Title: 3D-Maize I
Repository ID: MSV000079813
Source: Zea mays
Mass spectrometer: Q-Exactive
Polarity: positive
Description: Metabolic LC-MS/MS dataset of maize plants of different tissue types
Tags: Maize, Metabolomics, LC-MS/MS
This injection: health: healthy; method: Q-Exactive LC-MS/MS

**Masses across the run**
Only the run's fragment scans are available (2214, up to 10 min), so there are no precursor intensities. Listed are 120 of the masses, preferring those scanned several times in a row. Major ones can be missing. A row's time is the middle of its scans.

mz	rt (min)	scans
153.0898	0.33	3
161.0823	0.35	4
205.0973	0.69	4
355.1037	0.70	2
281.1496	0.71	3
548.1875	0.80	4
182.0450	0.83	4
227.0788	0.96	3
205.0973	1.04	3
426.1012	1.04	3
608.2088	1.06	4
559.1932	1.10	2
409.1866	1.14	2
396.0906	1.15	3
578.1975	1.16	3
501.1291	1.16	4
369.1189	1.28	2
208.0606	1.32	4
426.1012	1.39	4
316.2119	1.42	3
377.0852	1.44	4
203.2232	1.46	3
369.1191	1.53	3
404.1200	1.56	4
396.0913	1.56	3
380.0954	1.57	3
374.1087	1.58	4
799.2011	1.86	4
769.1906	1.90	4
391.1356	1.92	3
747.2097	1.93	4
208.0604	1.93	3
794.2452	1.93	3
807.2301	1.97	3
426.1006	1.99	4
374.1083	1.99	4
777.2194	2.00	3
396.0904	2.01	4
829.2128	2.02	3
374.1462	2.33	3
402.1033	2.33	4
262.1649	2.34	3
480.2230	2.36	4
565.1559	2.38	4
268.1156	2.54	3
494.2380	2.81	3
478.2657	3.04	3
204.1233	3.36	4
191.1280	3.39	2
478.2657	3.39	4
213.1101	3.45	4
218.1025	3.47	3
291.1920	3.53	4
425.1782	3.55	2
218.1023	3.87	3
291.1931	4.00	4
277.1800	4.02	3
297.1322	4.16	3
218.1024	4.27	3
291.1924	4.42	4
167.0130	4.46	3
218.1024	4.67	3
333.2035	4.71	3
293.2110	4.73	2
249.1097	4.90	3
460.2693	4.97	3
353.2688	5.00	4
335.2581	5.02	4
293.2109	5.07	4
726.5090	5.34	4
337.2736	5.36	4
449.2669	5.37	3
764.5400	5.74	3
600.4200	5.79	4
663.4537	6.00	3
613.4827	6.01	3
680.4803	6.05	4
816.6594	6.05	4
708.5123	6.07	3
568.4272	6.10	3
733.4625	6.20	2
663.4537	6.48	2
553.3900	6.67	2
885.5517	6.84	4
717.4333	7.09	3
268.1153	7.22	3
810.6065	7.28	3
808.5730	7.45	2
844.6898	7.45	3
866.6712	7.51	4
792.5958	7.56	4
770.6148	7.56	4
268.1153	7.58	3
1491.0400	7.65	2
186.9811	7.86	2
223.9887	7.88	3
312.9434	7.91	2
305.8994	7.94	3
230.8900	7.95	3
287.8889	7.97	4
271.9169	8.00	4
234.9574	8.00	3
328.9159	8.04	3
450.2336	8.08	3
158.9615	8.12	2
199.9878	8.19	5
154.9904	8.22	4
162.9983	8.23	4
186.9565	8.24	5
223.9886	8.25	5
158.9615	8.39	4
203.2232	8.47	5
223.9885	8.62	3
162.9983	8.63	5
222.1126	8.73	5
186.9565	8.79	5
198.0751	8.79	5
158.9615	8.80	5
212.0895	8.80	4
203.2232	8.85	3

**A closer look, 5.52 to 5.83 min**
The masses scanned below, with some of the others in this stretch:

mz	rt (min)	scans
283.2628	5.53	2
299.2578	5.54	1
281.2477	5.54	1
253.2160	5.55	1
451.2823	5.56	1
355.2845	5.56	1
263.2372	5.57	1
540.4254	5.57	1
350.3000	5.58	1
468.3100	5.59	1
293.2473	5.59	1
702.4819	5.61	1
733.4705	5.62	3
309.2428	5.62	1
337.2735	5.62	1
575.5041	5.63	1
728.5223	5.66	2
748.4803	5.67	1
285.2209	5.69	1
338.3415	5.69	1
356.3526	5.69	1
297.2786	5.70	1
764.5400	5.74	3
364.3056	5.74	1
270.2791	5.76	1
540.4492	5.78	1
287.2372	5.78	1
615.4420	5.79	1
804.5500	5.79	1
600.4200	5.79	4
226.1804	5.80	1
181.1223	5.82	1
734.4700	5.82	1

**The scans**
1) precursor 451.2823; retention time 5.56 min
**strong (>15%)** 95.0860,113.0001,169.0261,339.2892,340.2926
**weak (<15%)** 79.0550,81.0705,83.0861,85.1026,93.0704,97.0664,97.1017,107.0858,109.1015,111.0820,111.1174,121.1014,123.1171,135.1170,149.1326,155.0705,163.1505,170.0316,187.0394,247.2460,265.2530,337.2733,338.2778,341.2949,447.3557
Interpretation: Tentatively CCCCCCCCC=CCCCCCCCC(=O)OCC(O)COP(=O)(O)OC or a related isomer (C22H43O7P, [M+H]+). (p = 0.63). Class: Glycerophospholipids.
Annotated peaks: 339.2892 C21H39O3+; 169.0261 C4H10O5P+; 149.1326 C11H17+; 135.1170 C10H15+; 121.1014 C9H13+; 113.0001 CH6O4P+; 109.1015 C8H13+; 107.0858 C8H11+; 97.1017 C7H13+; 95.0860 C7H11+; 93.0704 C7H9+; 83.0861 C6H11+; 81.0705 C6H9+; 79.0550 C6H7+

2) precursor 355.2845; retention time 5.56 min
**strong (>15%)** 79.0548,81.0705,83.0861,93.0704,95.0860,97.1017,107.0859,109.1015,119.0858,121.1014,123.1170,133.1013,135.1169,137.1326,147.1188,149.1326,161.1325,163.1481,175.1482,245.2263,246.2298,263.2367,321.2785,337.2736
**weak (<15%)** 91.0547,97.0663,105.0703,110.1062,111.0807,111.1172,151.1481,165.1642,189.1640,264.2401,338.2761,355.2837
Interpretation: C21H39O4+; most likely C21H38O4 as [M+H]+. No structure assigned. (p = 0.95).
Annotated peaks: 355.2837 C21H39O4+ (precursor); 337.2736 C21H37O3+ loss of H2O; 263.2367 C18H31O+ loss of C3H8O3; 245.2263 C18H29+; 189.1640 C14H21+; 175.1482 C13H19+; 165.1642 C12H21+; 163.1481 C12H19+; 161.1325 C12H17+; 151.1481 C11H19+; 149.1326 C11H17+; 137.1326 C10H17+; 135.1169 C10H15+; 133.1013 C10H13+; 123.1170 C9H15+; 121.1014 C9H13+; 119.0858 C9H11+; 111.1172 C8H15+; 111.0807 C7H11O+; 109.1015 C8H13+; 107.0859 C8H11+; 105.0703 C8H9+; 97.1017 C7H13+; 95.0860 C7H11+; 93.0704 C7H9+; 91.0547 C7H7+; 83.0861 C6H11+; 81.0705 C6H9+; 79.0548 C6H7+

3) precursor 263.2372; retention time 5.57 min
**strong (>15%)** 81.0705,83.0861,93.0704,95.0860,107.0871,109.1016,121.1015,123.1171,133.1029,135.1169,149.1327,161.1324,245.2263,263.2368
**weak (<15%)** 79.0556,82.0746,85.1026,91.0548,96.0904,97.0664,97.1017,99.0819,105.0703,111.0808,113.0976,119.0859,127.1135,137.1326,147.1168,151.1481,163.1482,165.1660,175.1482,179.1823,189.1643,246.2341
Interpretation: Ion formula C18H31O+; adduct and structure open. (p = 1.00). Class: Fatty Acyls.
Annotated peaks: 263.2368 C18H31O+ (precursor); 246.2341 C18H30+•; 245.2263 C18H29+ loss of H2O; 189.1643 C14H21+ loss of C4H10O; 175.1482 C13H19+ loss of C5H12O; 163.1482 C12H19+; 161.1324 C12H17+; 151.1481 C11H19+; 149.1327 C11H17+; 147.1168 C11H15+; 137.1326 C10H17+; 135.1169 C10H15+; 123.1171 C9H15+; 121.1015 C9H13+; 119.0859 C9H11+; 111.0808 C7H11O+; 109.1016 C8H13+; 105.0703 C8H9+; 97.1017 C7H13+; 95.0860 C7H11+; 93.0704 C7H9+; 91.0548 C7H7+; 83.0861 C6H11+; 81.0705 C6H9+

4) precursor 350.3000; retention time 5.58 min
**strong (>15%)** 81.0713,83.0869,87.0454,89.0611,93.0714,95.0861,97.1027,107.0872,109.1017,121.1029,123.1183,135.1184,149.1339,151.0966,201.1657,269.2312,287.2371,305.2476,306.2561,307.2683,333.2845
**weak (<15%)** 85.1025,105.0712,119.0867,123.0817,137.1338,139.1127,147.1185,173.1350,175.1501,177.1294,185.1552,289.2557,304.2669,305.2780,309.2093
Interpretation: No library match. Formula: undetermined. By mass alone: 139.1127 C9H15O+, 119.0867 C9H11+, 109.1017 C8H13+, 95.0861 C7H11+.

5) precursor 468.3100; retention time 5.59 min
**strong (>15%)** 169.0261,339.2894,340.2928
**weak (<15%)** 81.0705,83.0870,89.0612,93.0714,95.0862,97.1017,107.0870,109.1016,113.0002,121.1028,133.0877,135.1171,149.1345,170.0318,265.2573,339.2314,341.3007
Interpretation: Appears at about the same time as scan 1, and the two masses fit one molecule, C22H43O7P, as [M+H]+ there and [M+NH4]+ here. So this ion is probably C22H47NO7P+.
Annotated peaks: 339.2894 C21H39O3+; 169.0261 C4H10O5P+; 135.1171 C10H15+; 113.0002 CH6O4P+; 109.1016 C8H13+; 97.1017 C7H13+; 95.0862 C7H11+; 81.0705 C6H9+
Structure candidates for C22H43O7P [M+NH4]+, most likely first: CCCCCCCCC=CCCCCCCCC(=O)OCC(O)COP(=O)(O)OC 0.49; CCCCCCCCC=CCCCCCCCC(=O)OC(CO)COP(=O)(O)OC 0.07; not listed 0.44

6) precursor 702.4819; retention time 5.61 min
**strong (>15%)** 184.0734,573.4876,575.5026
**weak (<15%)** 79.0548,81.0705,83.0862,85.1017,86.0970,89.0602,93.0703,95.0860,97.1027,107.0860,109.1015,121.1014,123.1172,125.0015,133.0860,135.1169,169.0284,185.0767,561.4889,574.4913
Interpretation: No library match. Formula: undetermined. By mass alone: 95.0860 C7H11+, 89.0602 C4H9O2+, 86.0970 C5H12N+, 81.0705 C6H9+.

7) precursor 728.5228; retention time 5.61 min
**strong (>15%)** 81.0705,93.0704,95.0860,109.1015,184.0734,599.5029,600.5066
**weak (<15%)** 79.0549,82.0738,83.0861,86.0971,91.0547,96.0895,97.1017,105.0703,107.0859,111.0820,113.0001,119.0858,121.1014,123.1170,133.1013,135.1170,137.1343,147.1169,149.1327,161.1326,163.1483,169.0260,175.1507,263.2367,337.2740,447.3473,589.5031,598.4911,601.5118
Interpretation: Ion formula probably C40H75NO8P+. (p = 0.79).
Annotated peaks: 599.5029 C39H67O4+; 337.2740 C21H37O3+; 263.2367 C18H31O+; 184.0734 C5H15NO4P+; 169.0260 C4H10O5P+; 163.1483 C12H19+; 161.1326 C12H17+; 149.1327 C11H17+; 147.1169 C11H15+; 135.1170 C10H15+; 133.1013 C10H13+; 123.1170 C9H15+; 121.1014 C9H13+; 119.0858 C9H11+; 113.0001 CH6O4P+; 109.1015 C8H13+; 107.0859 C8H11+; 105.0703 C8H9+; 97.1017 C7H13+; 95.0860 C7H11+; 93.0704 C7H9+; 91.0547 C7H7+; 83.0861 C6H11+; 81.0705 C6H9+; 79.0549 C6H7+
Structure candidates for C40H71O8P [M+NH4]+, most likely first: CCCCCC=CCC=CCCCCCCCC(=O)OCC(COP(=O)(O)OC)OC(=O)CCCCCCCC=CCC=CCCCCC 0.13; not listed 0.87

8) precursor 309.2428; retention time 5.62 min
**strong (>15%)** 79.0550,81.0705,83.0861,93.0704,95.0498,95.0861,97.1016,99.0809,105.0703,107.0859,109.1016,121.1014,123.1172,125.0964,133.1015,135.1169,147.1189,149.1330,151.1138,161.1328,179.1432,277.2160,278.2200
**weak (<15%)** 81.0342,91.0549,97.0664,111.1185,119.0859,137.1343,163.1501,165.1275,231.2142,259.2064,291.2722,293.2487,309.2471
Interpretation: Ion formula C19H33O3+; adduct and structure open. (p = 1.00).
Annotated peaks: 309.2471 C19H33O3+ (precursor); 277.2160 C18H29O2+ loss of CH4O; 259.2064 C18H27O+; 179.1432 C12H19O+; 165.1275 C11H17O+; 161.1328 C12H17+; 149.1330 C11H17+; 135.1169 C10H15+; 133.1015 C10H13+; 125.0964 C8H13O+; 123.1172 C9H15+; 121.1014 C9H13+; 119.0859 C9H11+; 109.1016 C8H13+; 107.0859 C8H11+; 105.0703 C8H9+; 99.0809 C6H11O+; 97.1016 C7H13+; 95.0861 C7H11+; 95.0498 C6H7O+; 93.0704 C7H9+; 91.0549 C7H7+; 83.0861 C6H11+; 81.0705 C6H9+; 81.0342 C5H5O+; 79.0550 C6H7+

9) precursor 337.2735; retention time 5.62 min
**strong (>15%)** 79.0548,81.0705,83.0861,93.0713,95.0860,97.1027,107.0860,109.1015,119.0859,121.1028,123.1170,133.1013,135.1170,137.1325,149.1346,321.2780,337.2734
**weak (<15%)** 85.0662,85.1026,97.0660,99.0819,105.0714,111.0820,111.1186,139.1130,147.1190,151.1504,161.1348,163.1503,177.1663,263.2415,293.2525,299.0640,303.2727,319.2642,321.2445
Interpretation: Comes out with scan 2, and the two masses fit one molecule, C21H38O4, as [M+H]+ there and [M+H-H2O]+ here. So this ion is probably C21H37O3+.
Annotated peaks: 337.2734 C21H37O3+ (precursor); 321.2445 C20H33O3+ loss of CH4; 319.2642 C21H35O2+ loss of H2O; 139.1130 C9H15O+; 137.1325 C10H17+; 135.1170 C10H15+; 133.1013 C10H13+; 123.1170 C9H15+; 119.0859 C9H11+; 109.1015 C8H13+; 107.0860 C8H11+; 97.0660 C6H9O+; 95.0860 C7H11+; 83.0861 C6H11+; 81.0705 C6H9+; 79.0548 C6H7+

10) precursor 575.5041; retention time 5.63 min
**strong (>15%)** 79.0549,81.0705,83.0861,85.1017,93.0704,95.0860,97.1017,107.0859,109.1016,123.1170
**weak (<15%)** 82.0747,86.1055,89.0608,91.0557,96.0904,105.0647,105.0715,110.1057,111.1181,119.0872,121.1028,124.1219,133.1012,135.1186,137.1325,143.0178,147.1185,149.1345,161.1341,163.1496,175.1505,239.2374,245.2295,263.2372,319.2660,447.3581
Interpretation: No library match. Formula candidates: C37H67O4+, score 0.85. The first would be C37H66O4 as [M+H]+. If C37H67O4+: fragments: 263.2372 C18H31O+, 239.2374 C16H31O+, 137.1325 C10H17+, 133.1012 C10H13+, 123.1170 C9H15+, 109.1016 C8H13+, 107.0859 C8H11+, 97.1017 C7H13+, 95.0860 C7H11+, 93.0704 C7H9+, 85.1017 C6H13+, 83.0861 C6H11+, 81.0705 C6H9+, 79.0549 C6H7+.

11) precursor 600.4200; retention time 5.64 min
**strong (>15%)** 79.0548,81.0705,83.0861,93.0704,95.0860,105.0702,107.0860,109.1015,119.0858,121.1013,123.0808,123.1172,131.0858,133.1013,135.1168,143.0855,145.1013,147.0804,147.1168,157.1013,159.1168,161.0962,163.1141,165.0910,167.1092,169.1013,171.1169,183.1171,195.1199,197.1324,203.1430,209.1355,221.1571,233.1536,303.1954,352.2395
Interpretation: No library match. Formula: undetermined. By mass alone: 171.1169 C13H15+, 169.1013 C13H13+, 159.1168 C12H15+, 157.1013 C12H13+, 147.1168 C11H15+, 145.1013 C11H13+, 143.0855 C11H11+, 135.1168 C10H15+, 133.1013 C10H13+, 131.0858 C10H11+, 123.1172 C9H15+, 123.0808 C8H11O+, 121.1013 C9H13+, 119.0858 C9H11+, 109.1015 C8H13+, 107.0860 C8H11+, 105.0702 C8H9+, 95.0860 C7H11+, 93.0704 C7H9+, 83.0861 C6H11+, 81.0705 C6H9+, 79.0548 C6H7+.

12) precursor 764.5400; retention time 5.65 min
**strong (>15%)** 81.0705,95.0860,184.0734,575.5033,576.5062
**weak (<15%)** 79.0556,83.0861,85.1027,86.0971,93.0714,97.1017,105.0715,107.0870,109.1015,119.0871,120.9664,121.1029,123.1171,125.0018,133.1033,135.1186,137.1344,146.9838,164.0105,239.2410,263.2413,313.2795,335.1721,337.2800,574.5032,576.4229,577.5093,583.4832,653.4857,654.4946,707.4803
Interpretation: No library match. Formula: undetermined. By mass alone: 123.1171 C9H15+, 109.1015 C8H13+, 97.1017 C7H13+, 95.0860 C7H11+, 86.0971 C5H12N+, 83.0861 C6H11+, 81.0705 C6H9+.

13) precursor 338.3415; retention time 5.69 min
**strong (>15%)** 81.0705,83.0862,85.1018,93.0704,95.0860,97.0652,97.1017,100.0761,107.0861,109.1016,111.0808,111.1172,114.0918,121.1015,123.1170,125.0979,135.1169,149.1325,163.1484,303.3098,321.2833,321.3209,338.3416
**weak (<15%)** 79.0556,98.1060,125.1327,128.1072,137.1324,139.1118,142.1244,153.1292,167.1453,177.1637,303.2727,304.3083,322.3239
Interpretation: Ion formula C22H44NO+; adduct and structure open. (p = 1.00). Class: Fatty Acyls.
Annotated peaks: 338.3416 C22H44NO+ (precursor); 177.1637 C13H21+; 163.1484 C12H19+; 149.1325 C11H17+; 139.1118 C9H15O+; 137.1324 C10H17+; 135.1169 C10H15+; 128.1072 C7H14NO+; 125.1327 C9H17+; 123.1170 C9H15+; 121.1015 C9H13+; 114.0918 C6H12NO+; 111.1172 C8H15+; 111.0808 C7H11O+; 109.1016 C8H13+; 107.0861 C8H11+; 100.0761 C5H10NO+; 97.1017 C7H13+; 97.0652 C6H9O+; 95.0860 C7H11+; 93.0704 C7H9+; 85.1018 C6H13+; 83.0862 C6H11+; 81.0705 C6H9+

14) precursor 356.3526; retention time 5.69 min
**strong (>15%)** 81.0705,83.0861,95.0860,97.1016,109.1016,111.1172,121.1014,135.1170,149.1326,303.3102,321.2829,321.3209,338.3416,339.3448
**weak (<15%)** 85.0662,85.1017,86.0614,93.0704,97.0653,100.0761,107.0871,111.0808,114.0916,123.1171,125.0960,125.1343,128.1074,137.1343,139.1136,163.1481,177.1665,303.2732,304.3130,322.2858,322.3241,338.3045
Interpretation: C22H46NO2+; most likely C22H45NO2 as [M+H]+. No structure assigned. (p = 0.88). Class: Fatty Acyls.
Annotated peaks: 338.3416 C22H44NO+ loss of H2O; 163.1481 C12H19+; 149.1326 C11H17+; 135.1170 C10H15+; 128.1074 C7H14NO+; 125.0960 C8H13O+; 123.1171 C9H15+; 121.1014 C9H13+; 114.0916 C6H12NO+; 111.1172 C8H15+; 111.0808 C7H11O+; 109.1016 C8H13+; 100.0761 C5H10NO+; 97.1016 C7H13+; 97.0653 C6H9O+; 95.0860 C7H11+; 93.0704 C7H9+; 85.1017 C6H13+; 83.0861 C6H11+; 81.0705 C6H9+

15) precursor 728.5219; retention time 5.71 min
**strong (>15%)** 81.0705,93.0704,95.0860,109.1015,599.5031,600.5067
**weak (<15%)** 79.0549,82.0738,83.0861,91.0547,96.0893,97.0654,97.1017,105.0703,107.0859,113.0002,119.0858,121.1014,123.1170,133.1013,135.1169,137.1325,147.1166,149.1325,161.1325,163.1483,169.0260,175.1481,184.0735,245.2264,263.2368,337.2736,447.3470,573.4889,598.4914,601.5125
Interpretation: [M+NH4]+ of C40H71O8P; probably CCCCCC=CCC=CCCCCCCCC(=O)OCC(COP(=O)(O)OC)OC(=O)CCCCCCCC=CCC=CCCCCC or a near isomer. (p = 0.72).
Annotated peaks: 599.5031 C39H67O4+; 337.2736 C21H37O3+; 263.2368 C18H31O+; 184.0735 C5H15NO4P+; 175.1481 C13H19+; 169.0260 C4H10O5P+; 163.1483 C12H19+; 161.1325 C12H17+; 149.1325 C11H17+; 147.1166 C11H15+; 135.1169 C10H15+; 133.1013 C10H13+; 123.1170 C9H15+; 121.1014 C9H13+; 119.0858 C9H11+; 113.0002 CH6O4P+; 109.1015 C8H13+; 107.0859 C8H11+; 105.0703 C8H9+; 97.1017 C7H13+; 95.0860 C7H11+; 93.0704 C7H9+; 91.0547 C7H7+; 83.0861 C6H11+; 81.0705 C6H9+; 79.0549 C6H7+

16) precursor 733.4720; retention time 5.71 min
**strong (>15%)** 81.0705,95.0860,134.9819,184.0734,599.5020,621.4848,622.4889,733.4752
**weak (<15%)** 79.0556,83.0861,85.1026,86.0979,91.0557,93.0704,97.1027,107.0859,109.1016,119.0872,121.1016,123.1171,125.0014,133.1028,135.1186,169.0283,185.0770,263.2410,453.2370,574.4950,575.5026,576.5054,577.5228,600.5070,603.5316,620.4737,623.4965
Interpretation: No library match. Formula: undetermined. By mass alone: 123.1171 C9H15+, 121.1016 C9H13+, 109.1016 C8H13+, 107.0859 C8H11+, 95.0860 C7H11+, 93.0704 C7H9+, 83.0861 C6H11+, 81.0705 C6H9+.

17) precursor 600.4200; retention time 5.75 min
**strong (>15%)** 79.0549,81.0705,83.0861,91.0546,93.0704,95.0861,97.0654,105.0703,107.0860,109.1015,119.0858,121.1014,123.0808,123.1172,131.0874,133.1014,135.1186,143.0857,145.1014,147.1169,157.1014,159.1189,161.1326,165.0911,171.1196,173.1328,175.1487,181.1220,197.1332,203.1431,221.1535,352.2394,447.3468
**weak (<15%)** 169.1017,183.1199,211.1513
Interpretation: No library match. Formula: undetermined. By mass alone: 173.1328 C13H17+, 169.1017 C13H13+, 161.1326 C12H17+, 157.1014 C12H13+, 147.1169 C11H15+, 145.1014 C11H13+, 143.0857 C11H11+, 133.1014 C10H13+, 123.1172 C9H15+, 123.0808 C8H11O+, 121.1014 C9H13+, 119.0858 C9H11+, 109.1015 C8H13+, 107.0860 C8H11+, 105.0703 C8H9+, 97.0654 C6H9O+, 95.0861 C7H11+, 93.0704 C7H9+, 91.0546 C7H7+, 83.0861 C6H11+, 81.0705 C6H9+, 79.0549 C6H7+.

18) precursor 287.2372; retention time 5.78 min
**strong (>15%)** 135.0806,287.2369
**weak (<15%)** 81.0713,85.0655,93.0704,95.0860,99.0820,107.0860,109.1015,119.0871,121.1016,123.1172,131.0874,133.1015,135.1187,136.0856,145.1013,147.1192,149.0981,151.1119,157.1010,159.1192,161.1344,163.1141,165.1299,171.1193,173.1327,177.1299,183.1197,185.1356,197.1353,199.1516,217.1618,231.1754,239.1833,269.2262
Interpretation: Ion formula C20H31O+; adduct and structure open. (p = 1.00).
Annotated peaks: 287.2369 C20H31O+ (precursor); 269.2262 C20H29+ loss of H2O; 231.1754 C16H23O+ loss of C4H8; 173.1327 C13H17+; 157.1010 C12H13+; 151.1119 C10H15O+; 145.1013 C11H13+; 135.0806 C9H11O+; 133.1015 C10H13+; 123.1172 C9H15+; 121.1016 C9H13+; 109.1015 C8H13+; 107.0860 C8H11+; 95.0860 C7H11+; 93.0704 C7H9+; 85.0655 C5H9O+

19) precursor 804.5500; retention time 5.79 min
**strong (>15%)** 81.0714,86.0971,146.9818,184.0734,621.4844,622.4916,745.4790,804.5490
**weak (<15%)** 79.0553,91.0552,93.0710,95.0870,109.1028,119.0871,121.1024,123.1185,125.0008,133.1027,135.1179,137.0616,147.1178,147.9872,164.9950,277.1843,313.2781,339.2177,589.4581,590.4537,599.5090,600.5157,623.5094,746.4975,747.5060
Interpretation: Tentatively the lipid PC 36:4 (C44H80NO8P, [M+Na]+). (p = 0.58).
Annotated peaks: 804.5490 C44H80NNaO8P+ (precursor); 745.4790 C41H71NaO8P+ loss of C3H9N; 146.9818 C2H5NaO4P+; 93.0710 C7H9+; 86.0971 C5H12N+

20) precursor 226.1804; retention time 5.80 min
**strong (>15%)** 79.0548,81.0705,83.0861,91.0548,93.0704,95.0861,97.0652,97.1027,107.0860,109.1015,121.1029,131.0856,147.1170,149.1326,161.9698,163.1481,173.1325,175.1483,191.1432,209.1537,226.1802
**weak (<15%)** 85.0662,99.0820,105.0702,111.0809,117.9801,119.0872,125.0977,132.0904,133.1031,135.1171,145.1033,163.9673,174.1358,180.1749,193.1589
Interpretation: Level 3: related to the [M+H-H2O]+ ion of Brassylic acid, O=C(O)CCCCCCCCCCCC(=O)O, with +HN -O (-0.9840 Da). Ion formula C13H24NO2+. Most simply O replaced by NH (such as acid to amide), position undetermined. The scaffold is a hypothesis.
Annotated peaks: 226.1802 C13H24NO2+ (precursor); 209.1537 C13H21O2+ loss of NH3; 191.1432 C13H19O+ loss of H2O + NH3; 180.1749 C12H22N+ loss of CH2O2; 173.1325 C13H17+ loss of 2 H2O + NH3; 163.1481 C12H19+ loss of CH5NO2; 149.1326 C11H17+ loss of C2H7NO2; 147.1170 C11H15+; 135.1171 C10H15+ loss of C3H9NO2; 131.0856 C10H11+; 111.0809 C7H11O+; 109.1015 C8H13+; 107.0860 C8H11+; 105.0702 C8H9+; 97.0652 C6H9O+; 95.0861 C7H11+; 93.0704 C7H9+; 91.0548 C7H7+; 83.0861 C6H11+; 81.0705 C6H9+; 79.0548 C6H7+

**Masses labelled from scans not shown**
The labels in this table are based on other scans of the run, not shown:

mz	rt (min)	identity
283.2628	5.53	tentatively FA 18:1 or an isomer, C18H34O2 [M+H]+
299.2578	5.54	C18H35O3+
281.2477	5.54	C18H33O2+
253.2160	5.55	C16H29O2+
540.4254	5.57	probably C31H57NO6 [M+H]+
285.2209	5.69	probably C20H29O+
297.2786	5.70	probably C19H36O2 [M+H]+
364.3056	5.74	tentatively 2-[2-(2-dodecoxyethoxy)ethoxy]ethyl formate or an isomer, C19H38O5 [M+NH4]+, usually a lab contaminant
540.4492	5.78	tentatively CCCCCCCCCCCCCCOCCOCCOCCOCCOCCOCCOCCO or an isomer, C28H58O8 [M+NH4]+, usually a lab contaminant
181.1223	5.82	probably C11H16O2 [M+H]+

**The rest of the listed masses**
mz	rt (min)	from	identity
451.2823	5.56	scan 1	tentatively CCCCCCCCC=CCCCCCCCC(=O)OCC(O)COP(=O)(O)OC or an isomer, C22H43O7P [M+H]+
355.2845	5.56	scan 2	probably C21H38O4 [M+H]+
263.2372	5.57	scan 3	C18H31O+
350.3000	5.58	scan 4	no label
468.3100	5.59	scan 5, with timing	probably [M+NH4]+ of the molecule that gives 451.2823 (tentatively CCCCCCCCC=CCCCCCCCC(=O)OCC(O)COP(=O)(O)OC or an isomer)
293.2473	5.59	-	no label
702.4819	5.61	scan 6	no label
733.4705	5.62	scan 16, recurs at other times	no label (perhaps background, or a peak's tail)
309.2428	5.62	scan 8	C19H33O3+
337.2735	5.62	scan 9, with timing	probably [M+H-H2O]+ of the molecule that gives 355.2845 (C21H38O4)
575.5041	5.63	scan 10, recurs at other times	no label (perhaps background, or a peak's tail)
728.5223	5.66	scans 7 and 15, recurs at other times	likely CCCCCC=CCC=CCCCCCCCC(=O)OCC(COP(=O)(O)OC)OC(=O)CCCCCCCC=CCC=CCCCCC or an isomer, C40H71O8P [M+NH4]+ (perhaps background, or a peak's tail)
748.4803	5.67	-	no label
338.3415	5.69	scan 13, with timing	probably [M+H-H2O]+ of the molecule that gives 356.3526 (C22H45NO2)
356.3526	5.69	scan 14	probably C22H45NO2 [M+H]+
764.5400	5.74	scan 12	no label
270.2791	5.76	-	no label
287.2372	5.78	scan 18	C20H31O+
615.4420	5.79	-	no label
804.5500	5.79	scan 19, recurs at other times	tentatively PC 36:4, C44H80NO8P [M+Na]+ (perhaps background, or a peak's tail)
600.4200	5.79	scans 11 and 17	no label
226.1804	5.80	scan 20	C13H24NO2+
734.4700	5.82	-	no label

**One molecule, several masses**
- At 5.56 min, 2 masses probably come from one molecule, tentatively CCCCCCCCC=CCCCCCCCC(=O)OCC(O)COP(=O)(O)OC or an isomer (C22H43O7P): 451.2823 [M+H]+ and 468.3100 [M+NH4]+.
- At 5.56 min, 2 masses probably come from one molecule, C21H38O4: 355.2845 [M+H]+ and 337.2735 [M+H-H2O]+.
- At 5.69 min, 2 masses probably come from one molecule, C22H45NO2: 356.3526 [M+H]+ and 338.3415 [M+H-H2O]+.